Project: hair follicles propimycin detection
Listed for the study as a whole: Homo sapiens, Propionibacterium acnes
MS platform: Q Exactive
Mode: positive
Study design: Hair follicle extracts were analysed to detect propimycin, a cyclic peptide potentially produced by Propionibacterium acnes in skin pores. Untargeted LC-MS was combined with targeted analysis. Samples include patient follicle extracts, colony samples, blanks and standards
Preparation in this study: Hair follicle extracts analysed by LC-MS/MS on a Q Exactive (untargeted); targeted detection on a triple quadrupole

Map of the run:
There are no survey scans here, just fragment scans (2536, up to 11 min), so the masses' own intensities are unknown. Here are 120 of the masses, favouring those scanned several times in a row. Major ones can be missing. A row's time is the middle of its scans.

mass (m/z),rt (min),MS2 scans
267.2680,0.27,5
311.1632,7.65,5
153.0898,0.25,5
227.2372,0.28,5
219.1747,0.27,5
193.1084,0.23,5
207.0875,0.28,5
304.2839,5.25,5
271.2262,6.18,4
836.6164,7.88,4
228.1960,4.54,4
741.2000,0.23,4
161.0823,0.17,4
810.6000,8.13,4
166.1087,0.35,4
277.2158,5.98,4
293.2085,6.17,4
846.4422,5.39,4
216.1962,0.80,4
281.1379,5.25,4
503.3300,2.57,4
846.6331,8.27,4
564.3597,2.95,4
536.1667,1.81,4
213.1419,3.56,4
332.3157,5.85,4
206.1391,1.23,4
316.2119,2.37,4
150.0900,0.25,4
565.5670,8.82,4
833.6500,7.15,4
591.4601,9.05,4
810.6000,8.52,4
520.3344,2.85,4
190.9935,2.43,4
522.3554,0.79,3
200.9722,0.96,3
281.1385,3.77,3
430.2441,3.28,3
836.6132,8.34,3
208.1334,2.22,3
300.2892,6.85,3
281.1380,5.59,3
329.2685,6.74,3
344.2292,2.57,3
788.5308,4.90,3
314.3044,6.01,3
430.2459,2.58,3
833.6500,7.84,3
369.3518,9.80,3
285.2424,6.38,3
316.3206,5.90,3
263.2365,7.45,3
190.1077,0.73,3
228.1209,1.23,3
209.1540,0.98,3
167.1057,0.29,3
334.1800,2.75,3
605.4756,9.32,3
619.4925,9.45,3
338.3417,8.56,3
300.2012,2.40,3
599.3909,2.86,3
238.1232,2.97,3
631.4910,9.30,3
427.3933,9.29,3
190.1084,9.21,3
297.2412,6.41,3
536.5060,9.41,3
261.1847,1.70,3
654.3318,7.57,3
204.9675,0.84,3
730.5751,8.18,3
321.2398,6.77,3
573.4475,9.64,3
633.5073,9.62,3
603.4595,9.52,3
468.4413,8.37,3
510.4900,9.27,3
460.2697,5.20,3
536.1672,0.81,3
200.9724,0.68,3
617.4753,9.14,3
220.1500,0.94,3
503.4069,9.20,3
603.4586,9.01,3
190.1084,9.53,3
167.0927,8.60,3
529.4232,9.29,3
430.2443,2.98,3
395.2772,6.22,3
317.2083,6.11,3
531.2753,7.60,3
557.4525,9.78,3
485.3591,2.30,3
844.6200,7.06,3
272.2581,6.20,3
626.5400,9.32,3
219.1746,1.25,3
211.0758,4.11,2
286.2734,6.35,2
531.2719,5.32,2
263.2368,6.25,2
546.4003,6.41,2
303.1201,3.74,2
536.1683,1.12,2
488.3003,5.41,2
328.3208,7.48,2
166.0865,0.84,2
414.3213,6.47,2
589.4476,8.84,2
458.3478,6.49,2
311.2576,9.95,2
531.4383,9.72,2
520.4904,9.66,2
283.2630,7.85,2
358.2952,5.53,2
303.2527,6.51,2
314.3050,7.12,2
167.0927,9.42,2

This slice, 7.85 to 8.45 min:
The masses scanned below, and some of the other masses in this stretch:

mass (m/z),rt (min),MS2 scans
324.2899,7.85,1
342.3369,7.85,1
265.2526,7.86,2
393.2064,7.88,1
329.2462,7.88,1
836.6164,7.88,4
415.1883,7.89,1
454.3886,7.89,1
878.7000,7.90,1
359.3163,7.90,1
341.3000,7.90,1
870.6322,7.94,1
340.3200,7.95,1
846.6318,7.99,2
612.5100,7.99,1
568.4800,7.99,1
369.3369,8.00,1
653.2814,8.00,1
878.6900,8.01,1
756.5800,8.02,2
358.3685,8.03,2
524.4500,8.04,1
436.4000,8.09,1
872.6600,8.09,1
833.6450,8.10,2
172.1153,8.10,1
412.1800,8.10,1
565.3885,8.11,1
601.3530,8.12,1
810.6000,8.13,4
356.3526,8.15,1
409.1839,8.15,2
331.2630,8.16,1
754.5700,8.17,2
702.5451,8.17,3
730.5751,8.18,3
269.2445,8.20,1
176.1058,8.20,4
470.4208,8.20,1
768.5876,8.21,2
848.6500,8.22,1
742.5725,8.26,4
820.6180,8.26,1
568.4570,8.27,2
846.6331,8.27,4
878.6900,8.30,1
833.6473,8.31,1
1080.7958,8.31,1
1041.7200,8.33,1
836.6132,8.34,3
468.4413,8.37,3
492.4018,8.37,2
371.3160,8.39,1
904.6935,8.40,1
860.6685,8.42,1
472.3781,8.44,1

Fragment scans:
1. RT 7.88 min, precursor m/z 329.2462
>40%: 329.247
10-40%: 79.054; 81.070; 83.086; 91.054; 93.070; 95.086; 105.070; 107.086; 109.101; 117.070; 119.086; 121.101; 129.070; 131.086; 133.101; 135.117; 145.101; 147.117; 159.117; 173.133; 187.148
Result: Probably FA 22:5;O, C22H34O3, as [M+H-H2O]+. Confidence 0.83.
Annotated peaks: m/z 329.247 C22H33O2+ precursor | m/z 187.148 C14H19+ (C8H14O2 lost) | m/z 173.133 C13H17+ (C9H16O2 lost) | m/z 159.117 C12H15+ (C10H18O2 lost) | m/z 147.117 C11H15+ (C11H18O2 lost) | m/z 145.101 C11H13+ (C11H20O2 lost) | m/z 135.117 C10H15+ (C12H18O2 lost) | m/z 133.101 C10H13+ (C12H20O2 lost) | m/z 131.086 C10H11+ (C12H22O2 lost) | m/z 129.070 C10H9+ | m/z 119.086 C9H11+ | m/z 117.070 C9H9+ | m/z 109.101 C8H13+ | m/z 107.086 C8H11+ | m/z 105.070 C8H9+ | m/z 95.086 C7H11+ | m/z 93.070 C7H9+ | m/z 91.054 C7H7+ | m/z 83.086 C6H11+ | m/z 81.070 C6H9+ | m/z 79.054 C6H7+

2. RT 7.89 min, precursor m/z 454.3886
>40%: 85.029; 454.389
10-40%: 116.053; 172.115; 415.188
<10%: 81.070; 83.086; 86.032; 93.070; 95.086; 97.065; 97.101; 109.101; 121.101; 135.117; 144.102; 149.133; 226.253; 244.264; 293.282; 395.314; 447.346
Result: Fragments are those of a acylcarnitine. Mass fits CAR 20:1, C27H51NO4, as [M+H]+.
Annotated peaks: m/z 454.389 C27H52NO4+ precursor | m/z 97.065 C6H9O+ | m/z 85.029 C4H5O2+

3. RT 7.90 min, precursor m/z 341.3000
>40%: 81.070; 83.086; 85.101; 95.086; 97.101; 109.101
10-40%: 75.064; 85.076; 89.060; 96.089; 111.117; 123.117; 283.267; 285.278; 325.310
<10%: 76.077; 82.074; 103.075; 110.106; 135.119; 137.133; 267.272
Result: Fragments with one fitting formula: 137.133 C10H17+, 111.117 C8H15+, 109.101 C8H13+, 97.101 C7H13+, 95.086 C7H11+, 89.060 C4H9O2+, 85.101 C6H13+, 85.076 C4H9N2+, 83.086 C6H11+, 81.070 C6H9+, 76.077 C3H10NO+. No formula scored well. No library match.

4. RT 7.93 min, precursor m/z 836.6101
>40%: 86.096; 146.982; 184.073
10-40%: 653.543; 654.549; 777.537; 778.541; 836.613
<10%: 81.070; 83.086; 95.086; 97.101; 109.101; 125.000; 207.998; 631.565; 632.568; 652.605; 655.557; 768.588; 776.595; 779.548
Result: Best ion formula, uncertain: C46H88NNaO8P+. Confidence 0.88. Likely class: Glycerophospholipids.
Annotated peaks: m/z 836.613 C46H88NNaO8P+ precursor | m/z 777.537 C43H79NaO8P+ (C3H9N lost) | m/z 146.982 C2H5NaO4P+ | m/z 109.101 C8H13+ | m/z 97.101 C7H13+ | m/z 95.086 C7H11+ | m/z 86.096 C5H12N+ | m/z 83.086 C6H11+ | m/z 81.070 C6H9+

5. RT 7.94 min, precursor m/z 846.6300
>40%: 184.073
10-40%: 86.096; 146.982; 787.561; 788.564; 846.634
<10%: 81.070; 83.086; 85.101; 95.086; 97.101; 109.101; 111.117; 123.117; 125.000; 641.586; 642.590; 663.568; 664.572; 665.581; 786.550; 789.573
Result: Best ion formula, uncertain: C48H90NNaO7P+. Confidence 0.77. Likely class: Glycerophospholipids.
Annotated peaks: m/z 846.634 C48H90NNaO7P+ precursor | m/z 789.573 C45H83NaO7P+ (C3H7N lost) | m/z 788.564 C45H82NaO7P+• | m/z 787.561 C45H81NaO7P+ (C3H9N lost) | m/z 146.982 C2H5NaO4P+ | m/z 109.101 C8H13+ | m/z 97.101 C7H13+ | m/z 95.086 C7H11+ | m/z 86.096 C5H12N+ | m/z 83.086 C6H11+ | m/z 81.070 C6H9+

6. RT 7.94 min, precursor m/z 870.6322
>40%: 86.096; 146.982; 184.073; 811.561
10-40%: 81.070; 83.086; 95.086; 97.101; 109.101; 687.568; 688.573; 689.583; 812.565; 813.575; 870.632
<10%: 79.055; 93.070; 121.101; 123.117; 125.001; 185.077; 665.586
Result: Mass differences fit C3H9N to 811.561. Fragments with one fitting formula: 109.101 C8H13+, 97.101 C7H13+, 95.086 C7H11+, 93.070 C7H9+, 86.096 C5H12N+, 83.086 C6H11+, 81.070 C6H9+, 79.055 C6H7+. No formula scored well. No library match.

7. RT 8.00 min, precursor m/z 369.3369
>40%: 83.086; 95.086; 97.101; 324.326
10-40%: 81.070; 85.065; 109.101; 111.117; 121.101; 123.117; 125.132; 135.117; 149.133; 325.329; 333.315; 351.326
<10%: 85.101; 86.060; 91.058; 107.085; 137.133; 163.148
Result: The ion is C23H45O3+. Confidence 0.98.
Annotated peaks: m/z 351.326 C23H43O2+ (H2O lost) | m/z 333.315 C23H41O+ (2 H2O lost) | m/z 163.148 C12H19+ | m/z 149.133 C11H17+ | m/z 137.133 C10H17+ | m/z 135.117 C10H15+ | m/z 125.132 C9H17+ | m/z 111.117 C8H15+ | m/z 109.101 C8H13+ | m/z 107.085 C8H11+ | m/z 97.101 C7H13+ | m/z 95.086 C7H11+ | m/z 85.101 C6H13+ | m/z 85.065 C5H9O+ | m/z 83.086 C6H11+ | m/z 81.070 C6H9+

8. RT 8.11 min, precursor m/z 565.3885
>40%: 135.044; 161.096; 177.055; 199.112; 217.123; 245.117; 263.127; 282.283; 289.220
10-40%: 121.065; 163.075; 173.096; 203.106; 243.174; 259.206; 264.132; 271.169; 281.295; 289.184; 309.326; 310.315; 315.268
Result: Best ion formula, uncertain: C36H53O5+. Confidence 0.54.
Annotated peaks: m/z 315.268 C22H35O+ | m/z 271.169 C18H23O2+ | m/z 263.127 C15H19O4+ | m/z 259.206 C18H27O+ | m/z 245.117 C15H17O3+ | m/z 243.174 C17H23O+ | m/z 217.123 C14H17O2+ | m/z 203.106 C13H15O2+ | m/z 199.112 C14H15O+ | m/z 177.055 C10H9O3+ | m/z 173.096 C12H13O+ | m/z 163.075 C10H11O2+ | m/z 161.096 C11H13O+ | m/z 135.044 C8H7O2+ | m/z 121.065 C8H9O+

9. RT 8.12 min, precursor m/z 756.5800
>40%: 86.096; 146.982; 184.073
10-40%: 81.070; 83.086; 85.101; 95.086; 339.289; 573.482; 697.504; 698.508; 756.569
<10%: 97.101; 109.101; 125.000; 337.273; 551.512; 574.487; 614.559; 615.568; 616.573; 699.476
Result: Mass differences fit C3H9N to 697.504. Fragments with one fitting formula: 109.101 C8H13+, 97.101 C7H13+, 95.086 C7H11+, 86.096 C5H12N+, 85.101 C6H13+, 83.086 C6H11+, 81.070 C6H9+. No formula scored well. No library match.

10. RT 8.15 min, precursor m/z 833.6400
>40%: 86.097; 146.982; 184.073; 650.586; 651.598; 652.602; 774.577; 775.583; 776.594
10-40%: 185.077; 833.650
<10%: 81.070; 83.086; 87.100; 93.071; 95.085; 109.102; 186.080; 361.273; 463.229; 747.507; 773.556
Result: Fragments with one fitting formula: 95.085 C7H11+, 93.071 C7H9+, 86.097 C5H12N+, 83.086 C6H11+, 81.070 C6H9+. No formula scored well. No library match.

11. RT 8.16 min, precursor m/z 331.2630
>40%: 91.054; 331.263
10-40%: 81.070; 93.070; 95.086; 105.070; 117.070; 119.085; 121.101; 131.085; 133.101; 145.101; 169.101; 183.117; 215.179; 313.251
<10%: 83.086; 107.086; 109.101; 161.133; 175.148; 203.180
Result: Ion C22H35O2+, likely [M+H]+ of C22H34O2; structure open. Confidence 0.81. Likely class: Fatty Acyls.
Annotated peaks: m/z 331.263 C22H35O2+ precursor | m/z 313.251 C22H33O+ (H2O lost) | m/z 215.179 C16H23+ (C6H12O2 lost) | m/z 203.180 C15H23+ (C7H12O2 lost) | m/z 175.148 C13H19+ (C9H16O2 lost) | m/z 169.101 C13H13+ | m/z 161.133 C12H17+ (C10H18O2 lost) | m/z 145.101 C11H13+ (C11H22O2 lost) | m/z 133.101 C10H13+ (C12H22O2 lost) | m/z 131.085 C10H11+ | m/z 119.085 C9H11+ | m/z 117.070 C9H9+ | m/z 109.101 C8H13+ | m/z 107.086 C8H11+ | m/z 105.070 C8H9+ | m/z 95.086 C7H11+ | m/z 93.070 C7H9+ | m/z 91.054 C7H7+ | m/z 83.086 C6H11+ | m/z 81.070 C6H9+

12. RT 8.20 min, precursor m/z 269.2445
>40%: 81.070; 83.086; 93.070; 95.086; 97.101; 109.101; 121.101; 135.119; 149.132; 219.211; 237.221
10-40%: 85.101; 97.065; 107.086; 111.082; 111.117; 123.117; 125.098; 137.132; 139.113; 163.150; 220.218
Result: No formula scored well. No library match.

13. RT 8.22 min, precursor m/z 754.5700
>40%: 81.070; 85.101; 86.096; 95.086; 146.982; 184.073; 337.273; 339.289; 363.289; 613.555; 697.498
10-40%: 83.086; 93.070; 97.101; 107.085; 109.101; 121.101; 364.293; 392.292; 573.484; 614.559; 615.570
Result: Best ion formula, uncertain: C43H81NO7P+. A better scan would help confirm this. Confidence 0.73.
Annotated peaks: m/z 615.570 C41H75O3+ (C2H6NO4P lost) | m/z 613.555 C41H73O3+ (C2H8NO4P lost) | m/z 392.292 C20H43NO4P+ | m/z 363.289 C23H39O3+ | m/z 339.289 C21H39O3+ | m/z 337.273 C21H37O3+ | m/z 184.073 C5H15NO4P+ | m/z 109.101 C8H13+ | m/z 107.085 C8H11+ | m/z 97.101 C7H13+ | m/z 95.086 C7H11+ | m/z 93.070 C7H9+ | m/z 86.096 C5H12N+ | m/z 85.101 C6H13+ | m/z 83.086 C6H11+ | m/z 81.070 C6H9+

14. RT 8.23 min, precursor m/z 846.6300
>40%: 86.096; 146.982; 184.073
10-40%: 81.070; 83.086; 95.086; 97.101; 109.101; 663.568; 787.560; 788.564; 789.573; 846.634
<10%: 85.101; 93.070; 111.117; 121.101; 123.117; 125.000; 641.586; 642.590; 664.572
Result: Best ion formula, uncertain: C48H90NNaO7P+. Confidence 0.77. Likely class: Glycerophospholipids.
Annotated peaks: m/z 846.634 C48H90NNaO7P+ precursor | m/z 789.573 C45H83NaO7P+ (C3H7N lost) | m/z 788.564 C45H82NaO7P+• | m/z 787.560 C45H81NaO7P+ (C3H9N lost) | m/z 146.982 C2H5NaO4P+ | m/z 109.101 C8H13+ | m/z 97.101 C7H13+ | m/z 95.086 C7H11+ | m/z 86.096 C5H12N+ | m/z 85.101 C6H13+ | m/z 83.086 C6H11+ | m/z 81.070 C6H9+

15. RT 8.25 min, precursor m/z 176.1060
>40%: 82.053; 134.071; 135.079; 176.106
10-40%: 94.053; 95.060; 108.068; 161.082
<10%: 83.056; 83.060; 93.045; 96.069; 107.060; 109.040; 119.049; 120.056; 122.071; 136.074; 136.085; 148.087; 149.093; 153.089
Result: Best ion formula, uncertain: C11H14NO+. The call may need more than this one scan.

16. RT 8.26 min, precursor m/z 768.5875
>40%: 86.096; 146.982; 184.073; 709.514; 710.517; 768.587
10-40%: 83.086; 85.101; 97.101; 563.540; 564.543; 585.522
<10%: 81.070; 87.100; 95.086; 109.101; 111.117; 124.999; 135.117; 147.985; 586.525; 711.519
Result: Ion C42H84NNaO7P+, likely [M+Na]+ of C42H84NO7P; structure open. Confidence 0.74. Likely class: Glycerophospholipids.
Annotated peaks: m/z 768.587 C42H84NNaO7P+ precursor | m/z 709.514 C39H75NaO7P+ (C3H9N lost) | m/z 146.982 C2H5NaO4P+ | m/z 111.117 C8H15+ | m/z 97.101 C7H13+ | m/z 95.086 C7H11+ | m/z 86.096 C5H12N+ | m/z 85.101 C6H13+ | m/z 83.086 C6H11+ | m/z 81.070 C6H9+

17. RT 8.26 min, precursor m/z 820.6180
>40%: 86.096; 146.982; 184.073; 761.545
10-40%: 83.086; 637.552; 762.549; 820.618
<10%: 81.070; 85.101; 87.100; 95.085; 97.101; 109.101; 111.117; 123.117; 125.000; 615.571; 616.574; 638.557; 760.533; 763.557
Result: Mass differences fit C3H9N to 761.545. Fragments with one fitting formula: 97.101 C7H13+, 95.085 C7H11+, 86.096 C5H12N+, 85.101 C6H13+, 83.086 C6H11+, 81.070 C6H9+. No formula scored well. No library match.

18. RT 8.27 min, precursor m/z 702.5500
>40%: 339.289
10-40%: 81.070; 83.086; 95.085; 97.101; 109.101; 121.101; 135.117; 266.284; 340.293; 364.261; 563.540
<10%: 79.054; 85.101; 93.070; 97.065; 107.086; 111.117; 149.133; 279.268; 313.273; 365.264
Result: Fragments with one fitting formula: 135.117 C10H15+, 111.117 C8H15+, 109.101 C8H13+, 107.086 C8H11+, 97.101 C7H13+, 95.085 C7H11+, 93.070 C7H9+, 85.101 C6H13+, 83.086 C6H11+, 81.070 C6H9+. No formula scored well. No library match.

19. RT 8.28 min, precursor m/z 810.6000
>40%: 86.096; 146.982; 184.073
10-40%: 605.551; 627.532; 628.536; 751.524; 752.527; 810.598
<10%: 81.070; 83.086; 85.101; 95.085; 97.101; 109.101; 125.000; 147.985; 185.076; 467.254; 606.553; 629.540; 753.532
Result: The ion is C44H86NNaO8P+. A better scan would help confirm this. Confidence 0.91.
Annotated peaks: m/z 810.598 C44H86NNaO8P+ precursor | m/z 751.524 C41H77NaO8P+ (C3H9N lost) | m/z 146.982 C2H5NaO4P+ | m/z 95.085 C7H11+ | m/z 86.096 C5H12N+ | m/z 83.086 C6H11+ | m/z 81.070 C6H9+

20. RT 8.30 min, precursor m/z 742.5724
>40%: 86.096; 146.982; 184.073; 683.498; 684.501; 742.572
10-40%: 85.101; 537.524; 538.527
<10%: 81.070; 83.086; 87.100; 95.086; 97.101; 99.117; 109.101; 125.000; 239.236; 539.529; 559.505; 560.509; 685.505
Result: Probably PC O-34:3, C42H80NO7P, as [M+H]+. Confidence 0.72.
Annotated peaks: m/z 742.572 C42H81NO7P+ precursor | m/z 683.498 C39H72O7P+ (C3H9N lost) | m/z 559.505 C37H67O3+ (C5H14NO4P lost) | m/z 537.524 C35H69O3+ | m/z 184.073 C5H15NO4P+ | m/z 86.096 C5H12N+ | m/z 85.101 C6H13+

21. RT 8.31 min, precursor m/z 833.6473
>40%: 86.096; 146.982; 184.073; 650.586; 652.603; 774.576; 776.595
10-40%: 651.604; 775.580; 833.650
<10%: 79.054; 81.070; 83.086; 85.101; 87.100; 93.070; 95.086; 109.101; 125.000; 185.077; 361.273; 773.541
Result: Probably SM 42:3;O2, C47H91N2O6P, as [M+Na]+. Confidence 0.89.
Annotated peaks: m/z 833.650 C47H91N2NaO6P+ precursor | m/z 776.595 C44H84NNaO6P+ (C3H7N lost) | m/z 775.580 C44H83NNaO6P+• | m/z 774.576 C44H82NNaO6P+ (C3H9N lost) | m/z 146.982 C2H5NaO4P+ | m/z 95.086 C7H11+ | m/z 93.070 C7H9+ | m/z 86.096 C5H12N+ | m/z 85.101 C6H13+ | m/z 83.086 C6H11+ | m/z 81.070 C6H9+ | m/z 79.054 C6H7+

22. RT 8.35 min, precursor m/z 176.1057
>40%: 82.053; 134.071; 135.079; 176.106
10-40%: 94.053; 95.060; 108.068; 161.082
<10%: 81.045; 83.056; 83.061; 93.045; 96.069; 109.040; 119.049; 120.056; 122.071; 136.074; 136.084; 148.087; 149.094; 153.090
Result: No formula scored well. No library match.

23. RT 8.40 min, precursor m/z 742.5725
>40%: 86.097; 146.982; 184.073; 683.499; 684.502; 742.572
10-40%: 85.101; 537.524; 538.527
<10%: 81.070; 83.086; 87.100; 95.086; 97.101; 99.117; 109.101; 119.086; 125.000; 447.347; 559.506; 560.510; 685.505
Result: Probably PC O-34:3, C42H80NO7P, as [M+H]+. Confidence 0.73.
Annotated peaks: m/z 742.572 C42H81NO7P+ precursor | m/z 683.499 C39H72O7P+ (C3H9N lost) | m/z 559.506 C37H67O3+ (C5H14NO4P lost) | m/z 537.524 C35H69O3+ | m/z 184.073 C5H15NO4P+ | m/z 125.000 C2H6O4P+ | m/z 119.086 C9H11+ | m/z 95.086 C7H11+ | m/z 86.097 C5H12N+ | m/z 85.101 C6H13+

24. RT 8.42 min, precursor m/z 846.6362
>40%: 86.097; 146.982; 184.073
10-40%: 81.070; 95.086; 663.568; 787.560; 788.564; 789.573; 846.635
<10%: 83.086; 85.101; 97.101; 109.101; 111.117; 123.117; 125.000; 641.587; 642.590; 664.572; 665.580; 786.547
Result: Best ion formula, uncertain: C48H90NNaO7P+. Confidence 0.77. Likely class: Glycerophospholipids.
Annotated peaks: m/z 846.635 C48H90NNaO7P+ precursor | m/z 789.573 C45H83NaO7P+ (C3H7N lost) | m/z 788.564 C45H82NaO7P+• | m/z 787.560 C45H81NaO7P+ (C3H9N lost) | m/z 146.982 C2H5NaO4P+ | m/z 109.101 C8H13+ | m/z 97.101 C7H13+ | m/z 95.086 C7H11+ | m/z 86.097 C5H12N+ | m/z 85.101 C6H13+ | m/z 83.086 C6H11+ | m/z 81.070 C6H9+

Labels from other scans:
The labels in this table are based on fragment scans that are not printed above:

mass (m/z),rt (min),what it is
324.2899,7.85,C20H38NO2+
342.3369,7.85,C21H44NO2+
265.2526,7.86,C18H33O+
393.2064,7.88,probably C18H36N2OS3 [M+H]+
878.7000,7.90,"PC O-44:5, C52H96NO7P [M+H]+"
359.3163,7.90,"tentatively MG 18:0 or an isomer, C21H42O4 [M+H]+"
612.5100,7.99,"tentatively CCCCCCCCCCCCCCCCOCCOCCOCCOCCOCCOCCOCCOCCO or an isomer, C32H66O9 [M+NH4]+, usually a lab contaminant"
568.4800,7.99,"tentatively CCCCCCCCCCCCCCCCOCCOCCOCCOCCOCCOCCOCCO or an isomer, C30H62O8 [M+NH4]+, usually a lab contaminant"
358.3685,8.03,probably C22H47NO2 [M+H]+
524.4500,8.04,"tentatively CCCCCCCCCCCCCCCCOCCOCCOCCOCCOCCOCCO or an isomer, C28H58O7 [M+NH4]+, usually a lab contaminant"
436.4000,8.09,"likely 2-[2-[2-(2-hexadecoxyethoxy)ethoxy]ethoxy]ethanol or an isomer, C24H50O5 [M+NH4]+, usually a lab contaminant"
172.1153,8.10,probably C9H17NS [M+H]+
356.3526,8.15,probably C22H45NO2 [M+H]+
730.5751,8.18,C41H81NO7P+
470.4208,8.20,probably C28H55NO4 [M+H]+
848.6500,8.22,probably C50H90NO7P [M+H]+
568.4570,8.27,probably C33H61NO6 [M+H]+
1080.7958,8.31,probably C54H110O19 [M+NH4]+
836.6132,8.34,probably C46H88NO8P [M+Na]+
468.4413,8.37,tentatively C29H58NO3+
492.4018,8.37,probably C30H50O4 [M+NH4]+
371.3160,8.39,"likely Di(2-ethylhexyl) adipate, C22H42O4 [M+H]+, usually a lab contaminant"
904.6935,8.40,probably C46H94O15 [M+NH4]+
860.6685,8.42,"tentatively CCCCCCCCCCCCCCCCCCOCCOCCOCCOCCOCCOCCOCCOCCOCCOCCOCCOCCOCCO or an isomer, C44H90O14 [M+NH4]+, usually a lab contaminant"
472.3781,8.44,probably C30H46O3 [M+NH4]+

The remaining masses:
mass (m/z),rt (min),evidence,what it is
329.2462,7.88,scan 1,"likely FA 22:5;O, C22H34O3 [M+H-H2O]+"
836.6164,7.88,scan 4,tentatively C46H88NNaO8P+
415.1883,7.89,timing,probably [M+Na]+ of the molecule that gives 393.2064 (C18H36N2OS3)
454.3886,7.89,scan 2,"CAR 20:1, C27H51NO4 [M+H]+"
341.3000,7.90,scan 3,no label
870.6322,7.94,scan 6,no label
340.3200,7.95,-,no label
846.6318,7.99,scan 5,tentatively C48H90NNaO7P+
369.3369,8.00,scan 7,C23H45O3+
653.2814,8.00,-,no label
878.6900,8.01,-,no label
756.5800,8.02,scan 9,no label
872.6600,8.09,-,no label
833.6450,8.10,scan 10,no label
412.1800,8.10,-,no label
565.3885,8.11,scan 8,tentatively C36H53O5+
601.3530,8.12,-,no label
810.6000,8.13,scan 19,probably C44H86NNaO8P+
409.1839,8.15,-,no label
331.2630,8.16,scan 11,probably C22H34O2 [M+H]+
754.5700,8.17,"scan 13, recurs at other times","tentatively C43H81NO7P+ (perhaps background, or a peak's tail)"
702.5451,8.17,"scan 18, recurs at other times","no label (perhaps background, or a peak's tail)"
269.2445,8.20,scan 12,no label
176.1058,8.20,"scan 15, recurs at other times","tentatively C11H14NO+ (perhaps background, or a peak's tail)"
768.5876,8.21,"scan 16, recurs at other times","probably C42H84NO7P [M+Na]+ (perhaps background, or a peak's tail)"
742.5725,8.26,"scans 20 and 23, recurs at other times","likely PC O-34:3, C42H80NO7P [M+H]+ (perhaps background, or a peak's tail)"
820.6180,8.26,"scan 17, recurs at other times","no label (perhaps background, or a peak's tail)"
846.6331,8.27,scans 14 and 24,tentatively C48H90NNaO7P+
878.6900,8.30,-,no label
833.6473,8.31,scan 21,"likely SM 42:3;O2, C47H91N2O6P [M+Na]+"
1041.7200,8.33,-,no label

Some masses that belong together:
- At 7.88 min, 2 masses probably come from one molecule, C18H36N2OS3: 393.2064 [M+H]+ and 415.1883 [M+Na]+.